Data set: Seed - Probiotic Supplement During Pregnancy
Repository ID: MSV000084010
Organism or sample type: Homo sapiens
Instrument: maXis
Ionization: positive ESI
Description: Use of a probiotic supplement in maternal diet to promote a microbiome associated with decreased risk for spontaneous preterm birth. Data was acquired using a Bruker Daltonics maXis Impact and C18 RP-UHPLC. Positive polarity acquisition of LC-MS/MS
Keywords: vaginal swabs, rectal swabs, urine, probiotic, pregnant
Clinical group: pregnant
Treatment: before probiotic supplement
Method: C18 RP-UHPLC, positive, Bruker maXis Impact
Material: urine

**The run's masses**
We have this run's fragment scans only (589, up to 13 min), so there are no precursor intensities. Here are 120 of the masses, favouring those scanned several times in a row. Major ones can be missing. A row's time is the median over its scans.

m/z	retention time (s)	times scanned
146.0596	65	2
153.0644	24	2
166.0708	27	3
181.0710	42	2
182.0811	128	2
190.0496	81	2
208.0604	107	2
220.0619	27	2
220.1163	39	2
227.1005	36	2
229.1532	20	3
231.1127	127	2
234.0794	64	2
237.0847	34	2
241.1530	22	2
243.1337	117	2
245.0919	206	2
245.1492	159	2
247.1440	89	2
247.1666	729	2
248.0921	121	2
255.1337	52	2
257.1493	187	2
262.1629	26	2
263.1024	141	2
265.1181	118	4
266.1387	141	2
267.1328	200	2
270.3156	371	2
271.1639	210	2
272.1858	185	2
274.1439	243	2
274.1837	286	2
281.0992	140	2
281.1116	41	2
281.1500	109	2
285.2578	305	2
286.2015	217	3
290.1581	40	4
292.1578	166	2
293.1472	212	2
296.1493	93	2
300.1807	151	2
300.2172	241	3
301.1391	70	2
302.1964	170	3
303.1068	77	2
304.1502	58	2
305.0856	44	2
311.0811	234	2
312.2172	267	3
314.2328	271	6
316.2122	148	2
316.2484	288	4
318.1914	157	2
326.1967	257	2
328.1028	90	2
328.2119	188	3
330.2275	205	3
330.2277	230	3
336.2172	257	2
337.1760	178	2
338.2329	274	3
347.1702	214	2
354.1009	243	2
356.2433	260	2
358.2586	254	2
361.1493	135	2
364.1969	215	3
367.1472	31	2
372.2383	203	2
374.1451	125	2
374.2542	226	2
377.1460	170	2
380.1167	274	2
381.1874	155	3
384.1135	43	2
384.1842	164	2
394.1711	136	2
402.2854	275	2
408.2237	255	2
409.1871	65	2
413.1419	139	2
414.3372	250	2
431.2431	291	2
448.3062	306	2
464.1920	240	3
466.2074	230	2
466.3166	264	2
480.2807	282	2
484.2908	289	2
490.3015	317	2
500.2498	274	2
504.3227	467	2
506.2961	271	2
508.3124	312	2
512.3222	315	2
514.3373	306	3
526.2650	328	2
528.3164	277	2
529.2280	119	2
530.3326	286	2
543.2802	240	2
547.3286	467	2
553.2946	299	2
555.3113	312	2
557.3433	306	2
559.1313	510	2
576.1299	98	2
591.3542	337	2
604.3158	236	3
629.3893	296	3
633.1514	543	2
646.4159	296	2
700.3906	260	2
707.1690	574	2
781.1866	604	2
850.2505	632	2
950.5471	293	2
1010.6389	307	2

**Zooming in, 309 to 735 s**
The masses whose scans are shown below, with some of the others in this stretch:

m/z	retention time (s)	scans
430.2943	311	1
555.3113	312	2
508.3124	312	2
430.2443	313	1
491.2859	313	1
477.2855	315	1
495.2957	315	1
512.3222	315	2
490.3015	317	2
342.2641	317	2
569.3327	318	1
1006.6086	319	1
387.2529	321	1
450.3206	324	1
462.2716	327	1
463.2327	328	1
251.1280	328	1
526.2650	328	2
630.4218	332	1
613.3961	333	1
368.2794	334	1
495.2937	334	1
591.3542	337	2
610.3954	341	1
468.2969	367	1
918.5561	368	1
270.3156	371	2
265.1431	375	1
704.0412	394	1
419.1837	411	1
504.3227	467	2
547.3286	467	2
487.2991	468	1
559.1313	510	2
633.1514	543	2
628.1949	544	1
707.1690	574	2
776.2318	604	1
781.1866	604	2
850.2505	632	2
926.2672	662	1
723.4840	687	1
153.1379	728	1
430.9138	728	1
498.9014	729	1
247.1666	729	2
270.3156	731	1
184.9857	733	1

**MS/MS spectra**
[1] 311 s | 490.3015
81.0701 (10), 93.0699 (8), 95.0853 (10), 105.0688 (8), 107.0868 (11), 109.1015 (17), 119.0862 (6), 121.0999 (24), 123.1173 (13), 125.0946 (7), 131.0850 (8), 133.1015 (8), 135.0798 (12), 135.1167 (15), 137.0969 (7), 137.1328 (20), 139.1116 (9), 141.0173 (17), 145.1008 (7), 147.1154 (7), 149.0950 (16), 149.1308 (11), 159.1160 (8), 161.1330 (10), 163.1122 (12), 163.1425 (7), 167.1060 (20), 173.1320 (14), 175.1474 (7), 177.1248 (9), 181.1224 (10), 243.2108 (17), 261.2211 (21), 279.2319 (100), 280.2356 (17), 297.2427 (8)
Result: Ion C24H44NO9+, likely [M+NH4]+ of C24H40O9; structure open. Likely class: Fatty Acyls.
Assigned peaks:
- 297.2427 C18H33O3+
- 279.2319 C18H31O2+
- 261.2211 C18H29O+
- 243.2108 C18H27+
- 181.1224 C11H17O2+
- 175.1474 C13H19+
- 173.1320 C13H17+
- 167.1060 C10H15O2+
- 163.1122 C11H15O+
- 161.1330 C12H17+
- 159.1160 C12H15+
- 149.0950 C10H13O+
- 145.1008 C11H13+
- 141.0173 C6H5O4+
- 139.1116 C9H15O+
- 137.1328 C10H17+
- 135.1167 C10H15+
- 135.0798 C9H11O+
- 133.1015 C10H13+
- 131.0850 C10H11+
- 123.1173 C9H15+
- 119.0862 C9H11+
- 109.1015 C8H13+
- 105.0688 C8H9+
- 95.0853 C7H11+
- 93.0699 C7H9+
- 81.0701 C6H9+

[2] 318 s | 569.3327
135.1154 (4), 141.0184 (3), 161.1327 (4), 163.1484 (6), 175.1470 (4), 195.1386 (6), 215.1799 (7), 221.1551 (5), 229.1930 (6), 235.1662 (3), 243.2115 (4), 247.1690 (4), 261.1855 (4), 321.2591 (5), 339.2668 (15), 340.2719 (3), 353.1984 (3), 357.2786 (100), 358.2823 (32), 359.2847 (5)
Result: Likely CC(CCC(=O)O)C1CCC2C3C(O)CC4CC(OC5OC(C(=O)O)C(O)C(O)C5O)CCC4(C)C3CCC12C or a close isomer (C30H48O10, [M+H]+). Likely class: Steroids and steroid derivatives.
Assigned peaks:
- 357.2786 C24H37O2+
- 339.2668 C24H35O+
- 247.1690 C16H23O2+
- 215.1799 C16H23+
- 175.1470 C13H19+
- 163.1484 C12H19+

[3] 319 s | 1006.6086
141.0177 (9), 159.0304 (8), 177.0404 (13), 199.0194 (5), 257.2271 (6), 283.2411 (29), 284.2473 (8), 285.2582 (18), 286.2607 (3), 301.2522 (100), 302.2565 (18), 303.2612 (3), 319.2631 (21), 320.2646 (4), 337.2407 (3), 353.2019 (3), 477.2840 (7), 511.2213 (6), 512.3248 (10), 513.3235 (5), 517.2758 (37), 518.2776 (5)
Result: Best ion formula, uncertain: C54H88NO16+. This ion alone may not settle the call.
Assigned peaks:
- 513.3235 C24H49O11+
- 511.2213 C18H39O16+
- 477.2840 C27H41O7+
- 319.2631 C21H35O2+
- 301.2522 C21H33O+
- 285.2582 C21H33+
- 283.2411 C21H31+
- 257.2271 C19H29+
- 141.0177 C6H5O4+

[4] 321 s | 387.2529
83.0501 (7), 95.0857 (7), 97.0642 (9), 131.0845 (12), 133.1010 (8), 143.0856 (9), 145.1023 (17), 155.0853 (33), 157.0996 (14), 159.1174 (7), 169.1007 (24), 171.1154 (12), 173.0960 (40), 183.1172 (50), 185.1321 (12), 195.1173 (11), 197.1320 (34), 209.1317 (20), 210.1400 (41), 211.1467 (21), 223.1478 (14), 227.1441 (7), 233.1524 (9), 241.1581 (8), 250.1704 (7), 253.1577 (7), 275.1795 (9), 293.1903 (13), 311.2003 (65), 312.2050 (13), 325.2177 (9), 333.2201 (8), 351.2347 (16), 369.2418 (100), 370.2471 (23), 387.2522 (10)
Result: Composition C24H35O4+; not identified further. Likely class: Steroids and steroid derivatives.
Assigned peaks:
- 387.2522 C24H35O4+ precursor
- 369.2418 C24H33O3+
- 333.2201 C24H29O+
- 311.2003 C21H27O2+
- 293.1903 C21H25O+
- 275.1795 C21H23+
- 253.1577 C18H21O+
- 241.1581 C17H21O+
- 233.1524 C15H21O2+
- 223.1478 C17H19+
- 211.1467 C16H19+
- 210.1400 C16H18+•
- 209.1317 C16H17+
- 197.1320 C15H17+
- 195.1173 C15H15+
- 185.1321 C14H17+
- 183.1172 C14H15+
- 173.0960 C12H13O+
- 171.1154 C13H15+
- 169.1007 C13H13+
- 159.1174 C12H15+
- 155.0853 C12H11+
- 143.0856 C11H11+
- 133.1010 C10H13+
- 131.0845 C10H11+
- 97.0642 C6H9O+
- 95.0857 C7H11+

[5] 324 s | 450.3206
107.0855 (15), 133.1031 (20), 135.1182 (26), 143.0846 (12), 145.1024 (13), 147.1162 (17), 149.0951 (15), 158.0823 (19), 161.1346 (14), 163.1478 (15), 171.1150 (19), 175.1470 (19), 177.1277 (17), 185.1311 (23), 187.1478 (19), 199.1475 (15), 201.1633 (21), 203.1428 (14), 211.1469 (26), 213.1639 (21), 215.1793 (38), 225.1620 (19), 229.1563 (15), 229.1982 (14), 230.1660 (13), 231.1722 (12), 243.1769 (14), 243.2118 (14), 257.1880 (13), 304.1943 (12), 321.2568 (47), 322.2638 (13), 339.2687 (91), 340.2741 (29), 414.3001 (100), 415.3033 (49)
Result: Level 2: glycodeoxycholic acid | C26H43NO5 | [M+H]+ | CC(CCC(=O)NCC(=O)O)C1CCC2C3CCC4CC(O)CCC4(C)C3CC(O)C12C.
Assigned peaks:
- 414.3001 C26H40NO3+
- 339.2687 C24H35O+
- 322.2638 C24H34+•
- 321.2568 C24H33+
- 257.1880 C18H25O+
- 225.1620 C17H21+
- 215.1793 C16H23+
- 213.1639 C16H21+
- 211.1469 C16H19+
- 203.1428 C14H19O+
- 201.1633 C15H21+
- 199.1475 C15H19+
- 187.1478 C14H19+
- 185.1311 C14H17+
- 177.1277 C12H17O+
- 175.1470 C13H19+
- 147.1162 C11H15+
- 107.0855 C8H11+

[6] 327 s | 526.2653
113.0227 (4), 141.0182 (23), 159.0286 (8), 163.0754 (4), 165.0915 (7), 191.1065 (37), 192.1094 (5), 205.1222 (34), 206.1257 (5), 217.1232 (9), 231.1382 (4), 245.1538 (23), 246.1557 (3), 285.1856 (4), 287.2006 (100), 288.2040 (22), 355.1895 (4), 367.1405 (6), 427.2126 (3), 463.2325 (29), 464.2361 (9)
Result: Ion C26H40NO10+, likely [M+NH4]+ of C26H36O10; structure open. Likely class: Prenol lipids.
Assigned peaks:
- 463.2325 C25H35O8+
- 287.2006 C19H27O2+
- 285.1856 C19H25O2+
- 245.1538 C16H21O2+
- 231.1382 C15H19O2+
- 205.1222 C13H17O2+
- 191.1065 C12H15O2+
- 165.0915 C10H13O2+
- 163.0754 C10H11O2+
- 159.0286 C6H7O5+
- 141.0182 C6H5O4+
- 113.0227 C5H5O3+

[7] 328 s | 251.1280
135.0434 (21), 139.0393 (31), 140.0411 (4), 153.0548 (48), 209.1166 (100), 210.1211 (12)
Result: Ion C14H19O4+, likely [M+H]+ of C14H18O4; structure open.
Assigned peaks:
- 209.1166 C12H17O3+
- 153.0548 C8H9O3+
- 139.0393 C7H7O3+
- 135.0434 C8H7O2+

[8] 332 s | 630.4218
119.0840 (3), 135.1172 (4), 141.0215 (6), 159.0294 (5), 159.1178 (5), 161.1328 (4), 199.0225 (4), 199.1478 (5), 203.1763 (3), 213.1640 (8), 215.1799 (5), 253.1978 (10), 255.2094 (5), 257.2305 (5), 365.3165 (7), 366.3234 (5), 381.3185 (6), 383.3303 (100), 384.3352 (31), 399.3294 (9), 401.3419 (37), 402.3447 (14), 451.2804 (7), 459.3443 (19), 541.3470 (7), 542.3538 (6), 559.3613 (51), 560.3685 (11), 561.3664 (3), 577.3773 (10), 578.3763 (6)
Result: Best ion formula, uncertain: C33H60NO10+. A better scan would help confirm this.

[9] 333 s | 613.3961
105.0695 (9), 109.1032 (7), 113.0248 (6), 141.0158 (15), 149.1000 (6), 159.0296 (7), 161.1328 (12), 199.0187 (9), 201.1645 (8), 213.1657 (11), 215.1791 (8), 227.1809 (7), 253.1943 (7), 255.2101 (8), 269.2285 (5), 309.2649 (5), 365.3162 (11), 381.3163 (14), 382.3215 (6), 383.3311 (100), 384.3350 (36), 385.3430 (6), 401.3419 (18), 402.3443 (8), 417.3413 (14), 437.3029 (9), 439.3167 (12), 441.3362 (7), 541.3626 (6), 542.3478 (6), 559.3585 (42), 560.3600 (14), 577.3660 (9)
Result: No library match. Formula: undetermined. Low-mass fragments fit 161.1328 C12H17+, 105.0695 C8H9+.

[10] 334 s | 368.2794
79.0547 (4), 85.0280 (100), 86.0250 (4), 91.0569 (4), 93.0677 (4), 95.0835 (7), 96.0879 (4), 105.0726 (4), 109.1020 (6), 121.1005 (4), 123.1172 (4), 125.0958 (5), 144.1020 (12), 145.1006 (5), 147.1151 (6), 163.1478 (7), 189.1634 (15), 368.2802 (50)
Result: Composition C21H38NO4+; not identified further.
Assigned peaks:
- 368.2802 C21H38NO4+ precursor
- 189.1634 C14H21+
- 163.1478 C12H19+
- 145.1006 C11H13+
- 144.1020 C7H14NO2+
- 125.0958 C8H13O+
- 123.1172 C9H15+
- 121.1005 C9H13+
- 85.0280 C4H5O2+

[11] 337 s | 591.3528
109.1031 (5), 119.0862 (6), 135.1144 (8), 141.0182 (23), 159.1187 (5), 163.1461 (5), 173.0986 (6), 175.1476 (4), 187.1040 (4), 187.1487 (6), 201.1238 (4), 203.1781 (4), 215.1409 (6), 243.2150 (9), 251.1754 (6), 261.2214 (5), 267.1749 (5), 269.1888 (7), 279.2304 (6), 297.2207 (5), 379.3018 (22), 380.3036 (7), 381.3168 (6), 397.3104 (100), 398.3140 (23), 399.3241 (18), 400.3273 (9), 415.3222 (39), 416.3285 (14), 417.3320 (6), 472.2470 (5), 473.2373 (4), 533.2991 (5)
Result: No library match. Formula: undetermined. Losses from the precursor: C6H8O6 to 415.3222. Low-mass fragments fit 119.0862 C9H11+.

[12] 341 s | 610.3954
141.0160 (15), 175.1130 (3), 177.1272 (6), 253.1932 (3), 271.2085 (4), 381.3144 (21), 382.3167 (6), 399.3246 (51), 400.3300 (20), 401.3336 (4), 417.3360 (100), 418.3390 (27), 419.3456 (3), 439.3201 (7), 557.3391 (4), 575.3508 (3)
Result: Ion C33H56NO9+, likely [M+NH4]+ of C33H52O9; structure open. A better scan would help confirm this.
Assigned peaks:
- 417.3360 C27H45O3+
- 399.3246 C27H43O2+
- 381.3144 C27H41O+
- 177.1272 C12H17O+

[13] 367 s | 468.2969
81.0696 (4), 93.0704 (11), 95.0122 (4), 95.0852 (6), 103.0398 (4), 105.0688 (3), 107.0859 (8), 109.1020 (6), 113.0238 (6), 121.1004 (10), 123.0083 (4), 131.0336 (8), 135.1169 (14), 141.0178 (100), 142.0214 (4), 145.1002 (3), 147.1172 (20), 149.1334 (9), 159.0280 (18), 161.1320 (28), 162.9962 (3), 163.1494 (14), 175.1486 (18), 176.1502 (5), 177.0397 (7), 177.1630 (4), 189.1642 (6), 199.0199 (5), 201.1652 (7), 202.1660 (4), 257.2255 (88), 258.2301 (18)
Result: Ion C25H42NO7+, likely [M+NH4]+ of C25H38O7; structure open.
Structure candidates for C25H38O7 [M+NH4]+, most likely first:
- CC12C=CCC1C1CCC3CC(OC4OC(C(=O)O)C(O)C(O)C4O)CCC3(C)C1CC2 (25%)
- not listed (75%)
Assigned peaks:
- 257.2255 C19H29+
- 189.1642 C14H21+
- 177.0397 C6H9O6+
- 175.1486 C13H19+
- 161.1320 C12H17+
- 159.0280 C6H7O5+
- 147.1172 C11H15+
- 141.0178 C6H5O4+
- 135.1169 C10H15+
- 131.0336 C5H7O4+
- 121.1004 C9H13+
- 113.0238 C5H5O3+
- 107.0859 C8H11+
- 95.0852 C7H11+
- 95.0122 C5H3O2+
- 93.0704 C7H9+

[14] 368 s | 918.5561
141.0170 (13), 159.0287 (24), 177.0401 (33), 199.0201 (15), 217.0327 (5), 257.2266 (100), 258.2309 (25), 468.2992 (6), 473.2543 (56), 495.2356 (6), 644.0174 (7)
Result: Ion C50H80NO14+, likely [2M+NH4]+ of C25H38O7; structure open. This ion alone may not settle the call.
Assigned peaks:
- 495.2356 C29H35O7+
- 257.2266 C19H29+
- 217.0327 C8H9O7+
- 159.0287 C6H7O5+
- 141.0170 C6H5O4+

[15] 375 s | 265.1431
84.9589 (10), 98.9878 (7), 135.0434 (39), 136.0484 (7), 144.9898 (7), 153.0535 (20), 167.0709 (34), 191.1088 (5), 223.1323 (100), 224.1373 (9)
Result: Best ion formula, uncertain: C15H21O4+. This ion alone may not settle the call.
Assigned peaks:
- 223.1323 C13H19O3+
- 153.0535 C8H9O3+
- 135.0434 C8H7O2+

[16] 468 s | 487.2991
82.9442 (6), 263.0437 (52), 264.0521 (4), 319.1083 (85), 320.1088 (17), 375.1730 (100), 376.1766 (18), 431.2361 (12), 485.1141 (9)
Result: Tentatively CC(C)(C)c1cc2c(c(C(C)(C)C)c1)OP(=O)(O)Oc1c(cc(C(C)(C)C)cc1C(C)(C)C)C2 (C29H43O4P, [M+H]+). Likely class: Organic phosphoric acids and derivatives.
Structure candidates for C29H43O4P [M+H]+, most likely first:
- CC(C)(C)c1cc2c(c(C(C)(C)C)c1)OP(=O)(O)Oc1c(cc(C(C)(C)C)cc1C(C)(C)C)C2 (58%)
- not listed (42%)
Assigned peaks:
- 375.1730 C21H28O4P+
- 319.1083 C17H20O4P+

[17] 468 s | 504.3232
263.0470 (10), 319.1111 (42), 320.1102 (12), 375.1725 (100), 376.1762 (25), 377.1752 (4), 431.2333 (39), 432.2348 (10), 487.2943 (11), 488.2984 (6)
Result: Tentatively CC(C)(C)c1cc2c(c(C(C)(C)C)c1)OP(=O)(O)Oc1c(cc(C(C)(C)C)cc1C(C)(C)C)C2 (C29H43O4P, [M+NH4]+).
Structure candidates for C29H43O4P [M+NH4]+, most likely first:
- CC(C)(C)c1cc2c(c(C(C)(C)C)c1)OP(=O)(O)Oc1c(cc(C(C)(C)C)cc1C(C)(C)C)C2 (61%)
- not listed (39%)
Assigned peaks:
- 487.2943 C29H44O4P+
- 431.2333 C25H36O4P+
- 375.1725 C21H28O4P+
- 263.0470 C13H12O4P+

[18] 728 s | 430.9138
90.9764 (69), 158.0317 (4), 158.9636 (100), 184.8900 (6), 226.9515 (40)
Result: Likely salt cluster ion.

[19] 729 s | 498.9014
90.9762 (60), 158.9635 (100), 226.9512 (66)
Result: Likely salt cluster ion.

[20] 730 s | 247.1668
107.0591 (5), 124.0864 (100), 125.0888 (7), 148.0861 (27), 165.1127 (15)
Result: Best ion formula, uncertain: C12H19N6+.
Assigned peaks:
- 165.1127 C8H13N4+
- 148.0861 C8H10N3+
- 124.0864 C6H10N3+

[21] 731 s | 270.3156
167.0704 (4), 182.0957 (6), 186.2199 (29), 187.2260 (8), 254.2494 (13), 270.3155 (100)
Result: Composition C18H40N+; not identified further. A better scan would help confirm this.

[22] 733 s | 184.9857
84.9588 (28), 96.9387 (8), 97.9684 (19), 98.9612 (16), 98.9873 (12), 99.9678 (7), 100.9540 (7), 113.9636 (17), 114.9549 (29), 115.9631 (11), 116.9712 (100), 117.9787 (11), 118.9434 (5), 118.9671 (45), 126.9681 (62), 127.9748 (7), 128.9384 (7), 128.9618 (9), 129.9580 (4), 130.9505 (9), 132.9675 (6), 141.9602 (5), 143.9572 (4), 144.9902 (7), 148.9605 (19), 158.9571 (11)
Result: Likely inorganic or metal-containing ion.

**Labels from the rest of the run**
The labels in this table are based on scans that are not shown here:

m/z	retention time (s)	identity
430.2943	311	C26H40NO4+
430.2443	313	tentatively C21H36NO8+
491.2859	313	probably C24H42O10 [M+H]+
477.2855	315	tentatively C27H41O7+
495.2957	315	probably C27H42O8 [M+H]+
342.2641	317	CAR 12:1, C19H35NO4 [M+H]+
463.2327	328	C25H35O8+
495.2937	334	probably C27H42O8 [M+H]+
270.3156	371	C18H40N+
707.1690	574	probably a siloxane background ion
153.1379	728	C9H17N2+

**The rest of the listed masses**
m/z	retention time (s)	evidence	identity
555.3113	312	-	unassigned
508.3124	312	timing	probably [M+NH4]+ of the molecule that gives 491.2859 (C24H42O10)
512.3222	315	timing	probably [M+NH4]+ of the molecule that gives 495.2957 (C27H42O8)
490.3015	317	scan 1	probably C24H40O9 [M+NH4]+
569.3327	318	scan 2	likely CC(CCC(=O)O)C1CCC2C3C(O)CC4CC(OC5OC(C(=O)O)C(O)C(O)C5O)CCC4(C)C3CCC12C or an isomer, C30H48O10 [M+H]+
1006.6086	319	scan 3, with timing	probably [2M+NH4]+ of the molecule that gives 495.2957 (C27H42O8)
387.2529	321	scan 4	C24H35O4+
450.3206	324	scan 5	putatively glycodeoxycholic acid, C26H43NO5 [M+H]+
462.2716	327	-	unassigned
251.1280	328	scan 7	probably C14H18O4 [M+H]+
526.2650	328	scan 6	probably C26H36O10 [M+NH4]+
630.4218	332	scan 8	tentatively C33H60NO10+
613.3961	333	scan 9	unassigned
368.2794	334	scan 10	C21H38NO4+
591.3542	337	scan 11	unassigned
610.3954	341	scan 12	probably C33H52O9 [M+NH4]+
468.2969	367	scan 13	probably C25H38O7 [M+NH4]+
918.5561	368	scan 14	probably C25H38O7 [2M+NH4]+
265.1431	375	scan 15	tentatively C15H21O4+
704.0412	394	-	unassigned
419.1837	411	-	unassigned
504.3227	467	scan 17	tentatively CC(C)(C)c1cc2c(c(C(C)(C)C)c1)OP(=O)(O)Oc1c(cc(C(C)(C)C)cc1C(C)(C)C)C2, C29H43O4P [M+NH4]+, usually a lab contaminant
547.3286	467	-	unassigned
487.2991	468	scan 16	tentatively CC(C)(C)c1cc2c(c(C(C)(C)C)c1)OP(=O)(O)Oc1c(cc(C(C)(C)C)cc1C(C)(C)C)C2, C29H43O4P [M+H]+, usually a lab contaminant
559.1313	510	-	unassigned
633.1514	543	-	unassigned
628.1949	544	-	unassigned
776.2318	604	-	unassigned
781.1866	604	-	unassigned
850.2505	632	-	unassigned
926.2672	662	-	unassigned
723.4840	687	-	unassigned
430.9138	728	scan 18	probably a salt cluster ion
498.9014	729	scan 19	probably a salt cluster ion
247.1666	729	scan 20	tentatively C12H19N6+
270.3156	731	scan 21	probably C18H40N+
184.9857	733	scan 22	probably an inorganic or metal-containing ion

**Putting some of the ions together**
- At 313 s, 2 masses probably come from one molecule, C24H42O10: 491.2859 [M+H]+ and 508.3124 [M+NH4]+.
- At 315 s, 3 masses probably come from one molecule, C27H42O8: 495.2957 [M+H]+, 512.3222 [M+NH4]+ and 1006.6086 [2M+NH4]+.